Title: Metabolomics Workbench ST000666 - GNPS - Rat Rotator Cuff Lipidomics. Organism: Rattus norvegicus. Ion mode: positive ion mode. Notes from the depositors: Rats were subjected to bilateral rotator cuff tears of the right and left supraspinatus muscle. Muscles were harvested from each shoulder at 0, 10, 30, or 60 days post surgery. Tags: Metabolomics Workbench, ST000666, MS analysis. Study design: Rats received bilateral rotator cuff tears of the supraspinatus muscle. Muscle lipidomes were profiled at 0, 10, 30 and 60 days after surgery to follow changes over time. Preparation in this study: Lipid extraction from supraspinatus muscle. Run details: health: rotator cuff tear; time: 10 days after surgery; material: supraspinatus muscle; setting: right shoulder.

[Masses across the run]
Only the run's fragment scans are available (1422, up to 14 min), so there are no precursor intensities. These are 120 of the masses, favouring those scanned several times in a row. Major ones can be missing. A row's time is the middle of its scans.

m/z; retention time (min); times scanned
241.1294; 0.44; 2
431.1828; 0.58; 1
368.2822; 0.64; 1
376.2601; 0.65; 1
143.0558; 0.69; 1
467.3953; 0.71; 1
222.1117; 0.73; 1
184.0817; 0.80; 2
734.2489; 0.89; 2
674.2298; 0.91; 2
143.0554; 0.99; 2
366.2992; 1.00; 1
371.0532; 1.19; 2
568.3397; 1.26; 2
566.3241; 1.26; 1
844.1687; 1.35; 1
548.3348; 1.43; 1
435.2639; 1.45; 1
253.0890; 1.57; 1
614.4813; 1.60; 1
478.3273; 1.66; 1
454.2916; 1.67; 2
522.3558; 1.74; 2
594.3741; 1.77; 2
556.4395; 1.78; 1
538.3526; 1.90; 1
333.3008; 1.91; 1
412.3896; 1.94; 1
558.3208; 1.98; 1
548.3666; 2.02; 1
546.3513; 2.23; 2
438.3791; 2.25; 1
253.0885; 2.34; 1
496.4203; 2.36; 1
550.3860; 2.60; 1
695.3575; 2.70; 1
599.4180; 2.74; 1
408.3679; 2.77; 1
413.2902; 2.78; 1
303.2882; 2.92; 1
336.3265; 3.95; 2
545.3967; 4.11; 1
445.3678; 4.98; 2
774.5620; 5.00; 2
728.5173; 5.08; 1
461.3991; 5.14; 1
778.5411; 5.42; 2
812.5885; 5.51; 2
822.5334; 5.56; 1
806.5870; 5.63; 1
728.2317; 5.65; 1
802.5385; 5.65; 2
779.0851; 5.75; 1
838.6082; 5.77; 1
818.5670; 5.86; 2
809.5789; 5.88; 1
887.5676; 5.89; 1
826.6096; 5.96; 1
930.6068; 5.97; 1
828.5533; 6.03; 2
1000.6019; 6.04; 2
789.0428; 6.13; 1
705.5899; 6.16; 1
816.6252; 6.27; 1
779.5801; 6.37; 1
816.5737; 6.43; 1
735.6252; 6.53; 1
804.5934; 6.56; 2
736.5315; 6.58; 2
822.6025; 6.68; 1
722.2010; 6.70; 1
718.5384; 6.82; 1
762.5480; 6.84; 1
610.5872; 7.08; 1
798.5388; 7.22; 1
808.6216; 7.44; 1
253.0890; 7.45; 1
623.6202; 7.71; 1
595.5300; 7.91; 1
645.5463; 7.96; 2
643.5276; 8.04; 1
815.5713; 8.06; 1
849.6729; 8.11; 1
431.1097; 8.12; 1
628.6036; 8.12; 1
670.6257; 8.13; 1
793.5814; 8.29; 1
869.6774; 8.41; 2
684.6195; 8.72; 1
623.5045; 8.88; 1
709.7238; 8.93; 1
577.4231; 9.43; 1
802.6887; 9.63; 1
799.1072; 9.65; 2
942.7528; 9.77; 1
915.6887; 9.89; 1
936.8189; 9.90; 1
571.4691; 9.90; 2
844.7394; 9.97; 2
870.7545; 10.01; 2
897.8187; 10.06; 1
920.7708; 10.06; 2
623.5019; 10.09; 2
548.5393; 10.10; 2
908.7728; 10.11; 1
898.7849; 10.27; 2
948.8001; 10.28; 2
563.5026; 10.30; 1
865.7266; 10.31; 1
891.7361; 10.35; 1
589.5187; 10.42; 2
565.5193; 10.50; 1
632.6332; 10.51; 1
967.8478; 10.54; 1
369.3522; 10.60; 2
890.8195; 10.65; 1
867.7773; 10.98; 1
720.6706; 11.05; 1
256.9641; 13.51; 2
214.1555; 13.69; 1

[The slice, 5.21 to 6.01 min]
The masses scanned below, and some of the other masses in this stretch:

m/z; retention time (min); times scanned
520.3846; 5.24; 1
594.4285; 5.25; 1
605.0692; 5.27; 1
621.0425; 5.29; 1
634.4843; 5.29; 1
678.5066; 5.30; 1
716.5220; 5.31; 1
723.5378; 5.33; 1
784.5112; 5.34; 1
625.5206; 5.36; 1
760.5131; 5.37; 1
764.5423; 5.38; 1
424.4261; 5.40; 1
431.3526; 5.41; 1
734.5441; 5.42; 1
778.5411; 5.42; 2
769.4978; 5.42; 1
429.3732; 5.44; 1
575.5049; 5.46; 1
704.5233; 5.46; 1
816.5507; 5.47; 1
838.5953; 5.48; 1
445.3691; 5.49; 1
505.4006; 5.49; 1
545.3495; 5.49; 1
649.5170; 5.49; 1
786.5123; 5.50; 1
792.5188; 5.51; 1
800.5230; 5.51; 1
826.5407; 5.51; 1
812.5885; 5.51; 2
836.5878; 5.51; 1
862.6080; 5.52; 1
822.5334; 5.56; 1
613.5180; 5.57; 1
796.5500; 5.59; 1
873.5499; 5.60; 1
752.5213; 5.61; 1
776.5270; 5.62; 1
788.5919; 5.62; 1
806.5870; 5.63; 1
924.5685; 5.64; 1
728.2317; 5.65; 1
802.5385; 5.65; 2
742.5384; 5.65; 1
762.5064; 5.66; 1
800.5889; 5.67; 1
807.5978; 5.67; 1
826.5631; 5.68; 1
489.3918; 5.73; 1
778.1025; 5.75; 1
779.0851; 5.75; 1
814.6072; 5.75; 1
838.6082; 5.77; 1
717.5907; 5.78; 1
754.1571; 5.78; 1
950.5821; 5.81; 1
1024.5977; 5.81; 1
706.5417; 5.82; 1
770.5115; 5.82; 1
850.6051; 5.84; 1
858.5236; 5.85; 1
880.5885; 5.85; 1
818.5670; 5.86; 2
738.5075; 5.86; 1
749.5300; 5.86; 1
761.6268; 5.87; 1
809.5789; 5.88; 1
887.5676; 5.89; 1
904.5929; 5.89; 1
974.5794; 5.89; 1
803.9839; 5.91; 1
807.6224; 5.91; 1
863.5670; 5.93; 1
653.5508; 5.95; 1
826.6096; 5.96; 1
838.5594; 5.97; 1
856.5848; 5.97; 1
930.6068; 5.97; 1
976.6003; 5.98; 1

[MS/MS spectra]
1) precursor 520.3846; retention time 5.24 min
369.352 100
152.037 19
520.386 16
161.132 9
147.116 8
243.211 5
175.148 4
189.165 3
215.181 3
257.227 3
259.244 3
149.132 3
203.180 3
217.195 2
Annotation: Ion formula probably C31H54NO3S+. Likely class: Steroids and steroid derivatives.
Assigned peaks:
- 152.037 C4H10NO3S+
- 161.132 C12H17+
- 175.148 C13H19+
- 243.211 C18H27+
- 369.352 C27H45+
- 520.386 C31H54NO3S+ precursor

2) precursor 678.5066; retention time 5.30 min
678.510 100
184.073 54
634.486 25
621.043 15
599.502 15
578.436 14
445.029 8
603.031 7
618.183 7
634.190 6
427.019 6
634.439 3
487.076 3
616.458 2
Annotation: Fragments are those of a phosphatidylcholine. Mass fits PC 28:0, C36H72NO8P, as [M+H]+.
Assigned peaks:
- 184.073 C5H15NO4P+
- 578.436 C34H61NO4P+
- 678.510 C36H73NO8P+ precursor

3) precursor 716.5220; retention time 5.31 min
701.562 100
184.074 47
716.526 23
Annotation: Ion formula probably C39H75NO8P+. Some main peaks are unassigned, so the spectrum may be mixed.

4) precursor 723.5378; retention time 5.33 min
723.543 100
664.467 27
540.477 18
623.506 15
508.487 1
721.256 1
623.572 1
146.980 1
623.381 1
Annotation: Tentatively the lipid SM 34:2;O2 (C39H77N2O6P, [M+Na]+).
Assigned peaks:
- 664.467 C36H68NNaO6P+
- 723.543 C39H77N2NaO6P+ precursor

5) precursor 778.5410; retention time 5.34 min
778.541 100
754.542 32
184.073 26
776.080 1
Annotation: Ion formula probably C44H77NO8P+.

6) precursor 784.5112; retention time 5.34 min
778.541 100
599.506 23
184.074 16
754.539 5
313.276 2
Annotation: The ion is C42H75NO10P+. Some main peaks are unassigned, so the spectrum may be mixed.

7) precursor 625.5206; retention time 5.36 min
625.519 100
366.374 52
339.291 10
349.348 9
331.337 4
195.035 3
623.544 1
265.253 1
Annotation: Ion formula probably C41H69O4+. This scan alone may not settle the call.

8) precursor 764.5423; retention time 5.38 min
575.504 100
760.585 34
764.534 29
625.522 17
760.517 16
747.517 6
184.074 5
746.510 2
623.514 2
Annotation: PG 34:2, C40H75O10P, [M+NH4]+; phosphatidylglycerol (or its isomer BMP) by its class-specific fragments.
Assigned peaks:
- 575.504 C37H67O4+
- 747.517 C40H76O10P+

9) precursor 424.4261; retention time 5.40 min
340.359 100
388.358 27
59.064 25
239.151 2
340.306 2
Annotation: Tentative formulas, best first: C26H54N3O+ 0.10. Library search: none.

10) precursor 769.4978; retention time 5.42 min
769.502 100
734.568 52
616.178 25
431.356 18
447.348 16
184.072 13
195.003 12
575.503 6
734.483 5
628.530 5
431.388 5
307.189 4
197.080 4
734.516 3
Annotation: Appears at about the same time as scan 8, and together they fit one molecule, C40H75O10P, as [M+NH4]+ there and [M+Na]+ here. The ion is then C40H75NaO10P+.

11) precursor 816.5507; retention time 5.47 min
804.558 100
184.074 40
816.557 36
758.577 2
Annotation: Ion formula probably C47H79NO8P+.
Assigned peaks:
- 184.074 C5H15NO4P+
- 816.557 C47H79NO8P+ precursor

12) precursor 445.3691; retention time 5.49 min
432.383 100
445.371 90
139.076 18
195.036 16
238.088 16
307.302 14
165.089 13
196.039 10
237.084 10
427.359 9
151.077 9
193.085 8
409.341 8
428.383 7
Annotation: Ion formula probably C29H49O3+. This scan alone may not settle the call. Some main peaks are unassigned, so the spectrum may be mixed.

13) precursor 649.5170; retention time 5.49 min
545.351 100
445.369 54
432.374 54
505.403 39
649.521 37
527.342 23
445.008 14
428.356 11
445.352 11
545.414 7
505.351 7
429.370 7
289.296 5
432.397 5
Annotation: Ion formula probably C43H69O4+. This scan alone may not settle the call.

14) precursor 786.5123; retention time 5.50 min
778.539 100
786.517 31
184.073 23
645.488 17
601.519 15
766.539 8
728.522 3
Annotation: Ion formula probably C45H73NO8P+. This scan alone may not settle the call. Some main peaks are unassigned, so the spectrum may be mixed.

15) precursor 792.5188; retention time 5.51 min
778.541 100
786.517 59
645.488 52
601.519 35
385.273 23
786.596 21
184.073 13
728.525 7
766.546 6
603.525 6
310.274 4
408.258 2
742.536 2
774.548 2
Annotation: Ion formula probably C44H75NO9P+. This scan alone may not settle the call.

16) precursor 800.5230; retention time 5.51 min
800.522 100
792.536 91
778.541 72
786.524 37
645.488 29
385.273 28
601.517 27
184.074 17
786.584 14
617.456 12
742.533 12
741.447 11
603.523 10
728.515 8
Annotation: Ion formula probably C44H76NNaO8P+. This ion alone may not settle the call.

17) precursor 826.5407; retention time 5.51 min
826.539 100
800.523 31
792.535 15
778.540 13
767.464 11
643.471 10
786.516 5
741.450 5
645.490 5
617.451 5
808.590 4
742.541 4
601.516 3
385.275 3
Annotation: Ion formula probably C46H78NNaO8P+. This scan alone may not settle the call.

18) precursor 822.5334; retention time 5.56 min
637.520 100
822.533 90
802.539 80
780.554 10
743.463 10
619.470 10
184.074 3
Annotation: Ion formula probably C45H77NO10P+. Likely class: Glycerophospholipids. This scan alone may not settle the call.
Assigned peaks:
- 743.463 C43H68O8P+
- 822.533 C45H77NO10P+ precursor

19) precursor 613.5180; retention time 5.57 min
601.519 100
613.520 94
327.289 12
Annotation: Tentative formulas, best first: C40H69O4+ 0.60. The first would be C40H68O4 as [M+H]+. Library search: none.

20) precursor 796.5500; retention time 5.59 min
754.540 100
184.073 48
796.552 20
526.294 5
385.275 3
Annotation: Ion formula probably C44H79NO9P+.
Assigned peaks:
- 184.073 C5H15NO4P+
- 526.294 C27H45NO7P+
- 754.540 C42H77NO8P+
- 796.552 C44H79NO9P+ precursor

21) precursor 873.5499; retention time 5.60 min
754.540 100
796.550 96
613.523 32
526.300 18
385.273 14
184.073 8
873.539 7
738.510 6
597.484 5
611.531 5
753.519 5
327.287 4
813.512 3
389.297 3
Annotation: Ion formula probably C46H82O13P+.

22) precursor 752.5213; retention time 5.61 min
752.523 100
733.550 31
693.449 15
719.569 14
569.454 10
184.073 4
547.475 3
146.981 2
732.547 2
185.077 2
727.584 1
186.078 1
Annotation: Ion formula probably C40H76NNaO8P+.

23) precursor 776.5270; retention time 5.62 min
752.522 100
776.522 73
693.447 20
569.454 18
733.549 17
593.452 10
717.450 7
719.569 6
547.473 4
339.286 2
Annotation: Ion formula probably C44H75NO8P+. This scan alone may not settle the call.

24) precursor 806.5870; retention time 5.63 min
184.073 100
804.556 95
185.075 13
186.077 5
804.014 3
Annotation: Probably PS 37:0, C43H84NO10P, as [M+H]+.

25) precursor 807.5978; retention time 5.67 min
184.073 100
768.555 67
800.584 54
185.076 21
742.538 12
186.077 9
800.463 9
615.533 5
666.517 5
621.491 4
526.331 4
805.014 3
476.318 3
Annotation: Ion formula probably C43H85NO10P+. What was isolated is the M+1 isotope of that ion.

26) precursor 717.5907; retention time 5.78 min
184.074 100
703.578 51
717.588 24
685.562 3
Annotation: [M+H]+ of SM 35:1;O2, C40H81N2O6P (rule-based lipid annotation).
Assigned peaks:
- 184.074 C5H15NO4P+
- 703.578 C39H80N2O6P+
- 717.588 C40H82N2O6P+ precursor

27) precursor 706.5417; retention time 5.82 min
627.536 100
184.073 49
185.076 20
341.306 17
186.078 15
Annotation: Probably PC 30:0, C38H76NO8P, as [M+H]+.
Assigned peaks:
- 184.073 C5H15NO4P+
- 341.306 C21H41O3+

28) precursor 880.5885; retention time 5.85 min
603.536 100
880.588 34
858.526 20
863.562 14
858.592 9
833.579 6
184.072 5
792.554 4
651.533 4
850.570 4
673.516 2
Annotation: [M+NH4]+ of PI 36:2, C45H83O13P (rule-based lipid annotation).
Assigned peaks:
- 603.536 C39H71O4+
- 863.562 C45H84O13P+
- 880.588 C45H87NO13P+ precursor

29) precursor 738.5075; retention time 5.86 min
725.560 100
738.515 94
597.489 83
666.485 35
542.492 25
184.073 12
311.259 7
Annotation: The ion is best explained as C41H73NO8P+.
Assigned peaks:
- 184.073 C5H15NO4P+
- 311.259 C19H35O3+
- 542.492 C36H64NO2+
- 597.489 C39H65O4+
- 666.485 C38H69NO6P+
- 738.515 C41H73NO8P+ precursor

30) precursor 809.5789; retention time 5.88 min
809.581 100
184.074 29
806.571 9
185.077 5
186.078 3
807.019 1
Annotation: Ion formula probably C45H82N2O8P+. This ion alone may not settle the call.
Assigned peaks:
- 184.074 C5H15NO4P+
- 809.581 C45H82N2O8P+ precursor

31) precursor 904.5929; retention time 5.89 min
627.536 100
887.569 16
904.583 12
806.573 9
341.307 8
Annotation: Level 3: PI 38:4 | C47H83O13P | [M+NH4]+.
Assigned peaks:
- 341.307 C21H41O3+
- 627.536 C41H71O4+
- 887.569 C47H84O13P+
- 904.583 C47H87NO13P+ precursor

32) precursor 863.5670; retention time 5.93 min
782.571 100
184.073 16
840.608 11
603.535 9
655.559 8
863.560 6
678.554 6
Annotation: Comes out with scan 28, and together they fit one molecule, C45H83O13P, as [M+NH4]+ there and [M+H]+ here. So this ion is probably C45H84O13P+.

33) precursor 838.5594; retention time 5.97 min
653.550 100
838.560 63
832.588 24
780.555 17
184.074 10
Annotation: Likely formula C46H80NO10P ([M+H]+, ion C46H81NO10P+). Likely class: Glycerophospholipids.
Assigned peaks:
- 184.074 C5H15NO4P+
- 780.555 C44H79NO8P+
- 838.560 C46H81NO10P+ precursor

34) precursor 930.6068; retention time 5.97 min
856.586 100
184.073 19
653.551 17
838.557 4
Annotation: Ion formula probably C49H89NO13P+.

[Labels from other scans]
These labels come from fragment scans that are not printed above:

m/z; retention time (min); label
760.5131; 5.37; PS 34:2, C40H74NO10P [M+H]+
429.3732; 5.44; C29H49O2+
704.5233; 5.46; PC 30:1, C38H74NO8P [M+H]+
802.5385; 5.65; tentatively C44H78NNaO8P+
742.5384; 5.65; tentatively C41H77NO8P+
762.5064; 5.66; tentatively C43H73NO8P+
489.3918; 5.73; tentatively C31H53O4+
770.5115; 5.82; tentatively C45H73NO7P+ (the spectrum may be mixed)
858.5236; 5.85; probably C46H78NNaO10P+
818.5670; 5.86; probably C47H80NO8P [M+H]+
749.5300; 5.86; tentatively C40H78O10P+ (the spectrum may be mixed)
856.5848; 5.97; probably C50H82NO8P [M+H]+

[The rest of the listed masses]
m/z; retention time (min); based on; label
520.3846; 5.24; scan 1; tentatively C31H54NO3S+
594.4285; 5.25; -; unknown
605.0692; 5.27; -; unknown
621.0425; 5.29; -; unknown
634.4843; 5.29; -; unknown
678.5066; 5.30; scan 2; PC 28:0, C36H72NO8P [M+H]+
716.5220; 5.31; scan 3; tentatively C39H75NO8P+ (the spectrum may be mixed)
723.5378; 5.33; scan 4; tentatively SM 34:2;O2, C39H77N2O6P [M+Na]+
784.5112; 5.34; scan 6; probably C42H75NO10P+ (the spectrum may be mixed)
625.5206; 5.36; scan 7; tentatively C41H69O4+
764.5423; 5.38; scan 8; PG 34:2 or its isomer BMP, C40H75O10P [M+NH4]+
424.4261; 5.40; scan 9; unknown
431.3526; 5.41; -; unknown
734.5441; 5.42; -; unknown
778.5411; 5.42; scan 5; tentatively C44H77NO8P+
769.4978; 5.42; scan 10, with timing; probably [M+Na]+ of the molecule that gives 764.5423 (PG 34:2 or its isomer BMP)
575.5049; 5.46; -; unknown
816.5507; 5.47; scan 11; tentatively C47H79NO8P+
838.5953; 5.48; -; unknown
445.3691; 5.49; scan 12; tentatively C29H49O3+ (the spectrum may be mixed)
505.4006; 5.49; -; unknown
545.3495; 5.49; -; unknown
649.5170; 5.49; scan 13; tentatively C43H69O4+
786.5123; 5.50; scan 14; tentatively C45H73NO8P+ (the spectrum may be mixed)
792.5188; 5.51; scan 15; tentatively C44H75NO9P+
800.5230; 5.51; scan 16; tentatively C44H76NNaO8P+
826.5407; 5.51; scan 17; tentatively C46H78NNaO8P+
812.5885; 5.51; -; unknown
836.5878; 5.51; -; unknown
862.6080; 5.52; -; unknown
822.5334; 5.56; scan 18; tentatively C45H77NO10P+
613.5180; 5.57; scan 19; unknown
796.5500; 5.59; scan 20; tentatively C44H79NO9P+
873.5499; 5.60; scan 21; tentatively C46H82O13P+
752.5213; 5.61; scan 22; tentatively C40H76NNaO8P+
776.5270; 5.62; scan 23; tentatively C44H75NO8P+
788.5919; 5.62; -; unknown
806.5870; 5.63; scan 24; likely PS 37:0, C43H84NO10P [M+H]+
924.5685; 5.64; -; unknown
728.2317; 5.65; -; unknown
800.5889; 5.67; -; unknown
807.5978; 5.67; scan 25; perhaps an isotope peak of C43H85NO10P+
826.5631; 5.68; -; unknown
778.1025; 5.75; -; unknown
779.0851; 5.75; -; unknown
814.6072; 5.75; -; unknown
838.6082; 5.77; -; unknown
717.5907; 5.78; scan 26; SM 35:1;O2, C40H81N2O6P [M+H]+
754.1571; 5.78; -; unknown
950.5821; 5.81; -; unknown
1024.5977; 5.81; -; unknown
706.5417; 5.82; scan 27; likely PC 30:0, C38H76NO8P [M+H]+
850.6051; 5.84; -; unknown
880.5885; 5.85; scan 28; PI 36:2, C45H83O13P [M+NH4]+
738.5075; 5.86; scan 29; C41H73NO8P+
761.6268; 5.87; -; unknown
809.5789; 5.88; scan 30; tentatively C45H82N2O8P+
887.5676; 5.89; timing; probably [M+H]+ of the molecule that gives 904.5929 (PI 38:4)
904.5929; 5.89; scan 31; PI 38:4, C47H83O13P [M+NH4]+
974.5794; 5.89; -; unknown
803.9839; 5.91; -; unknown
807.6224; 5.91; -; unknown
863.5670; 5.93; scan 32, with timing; probably [M+H]+ of the molecule that gives 880.5885 (PI 36:2)
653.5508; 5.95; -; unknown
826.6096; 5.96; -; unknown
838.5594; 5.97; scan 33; probably C46H80NO10P [M+H]+
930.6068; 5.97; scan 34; tentatively C49H89NO13P+
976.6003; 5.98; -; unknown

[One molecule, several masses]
- At 5.38 min, 2 masses probably come from one molecule, PG 34:2 or its isomer BMP (C40H75O10P): 764.5423 [M+NH4]+ and 769.4978 [M+Na]+.
- At 5.85 min, 2 masses probably come from one molecule, PI 36:2 (C45H83O13P): 880.5885 [M+NH4]+ and 863.5670 [M+H]+.
- At 5.89 min, 2 masses probably come from one molecule, PI 38:4 (C47H83O13P): 904.5929 [M+NH4]+ and 887.5676 [M+H]+.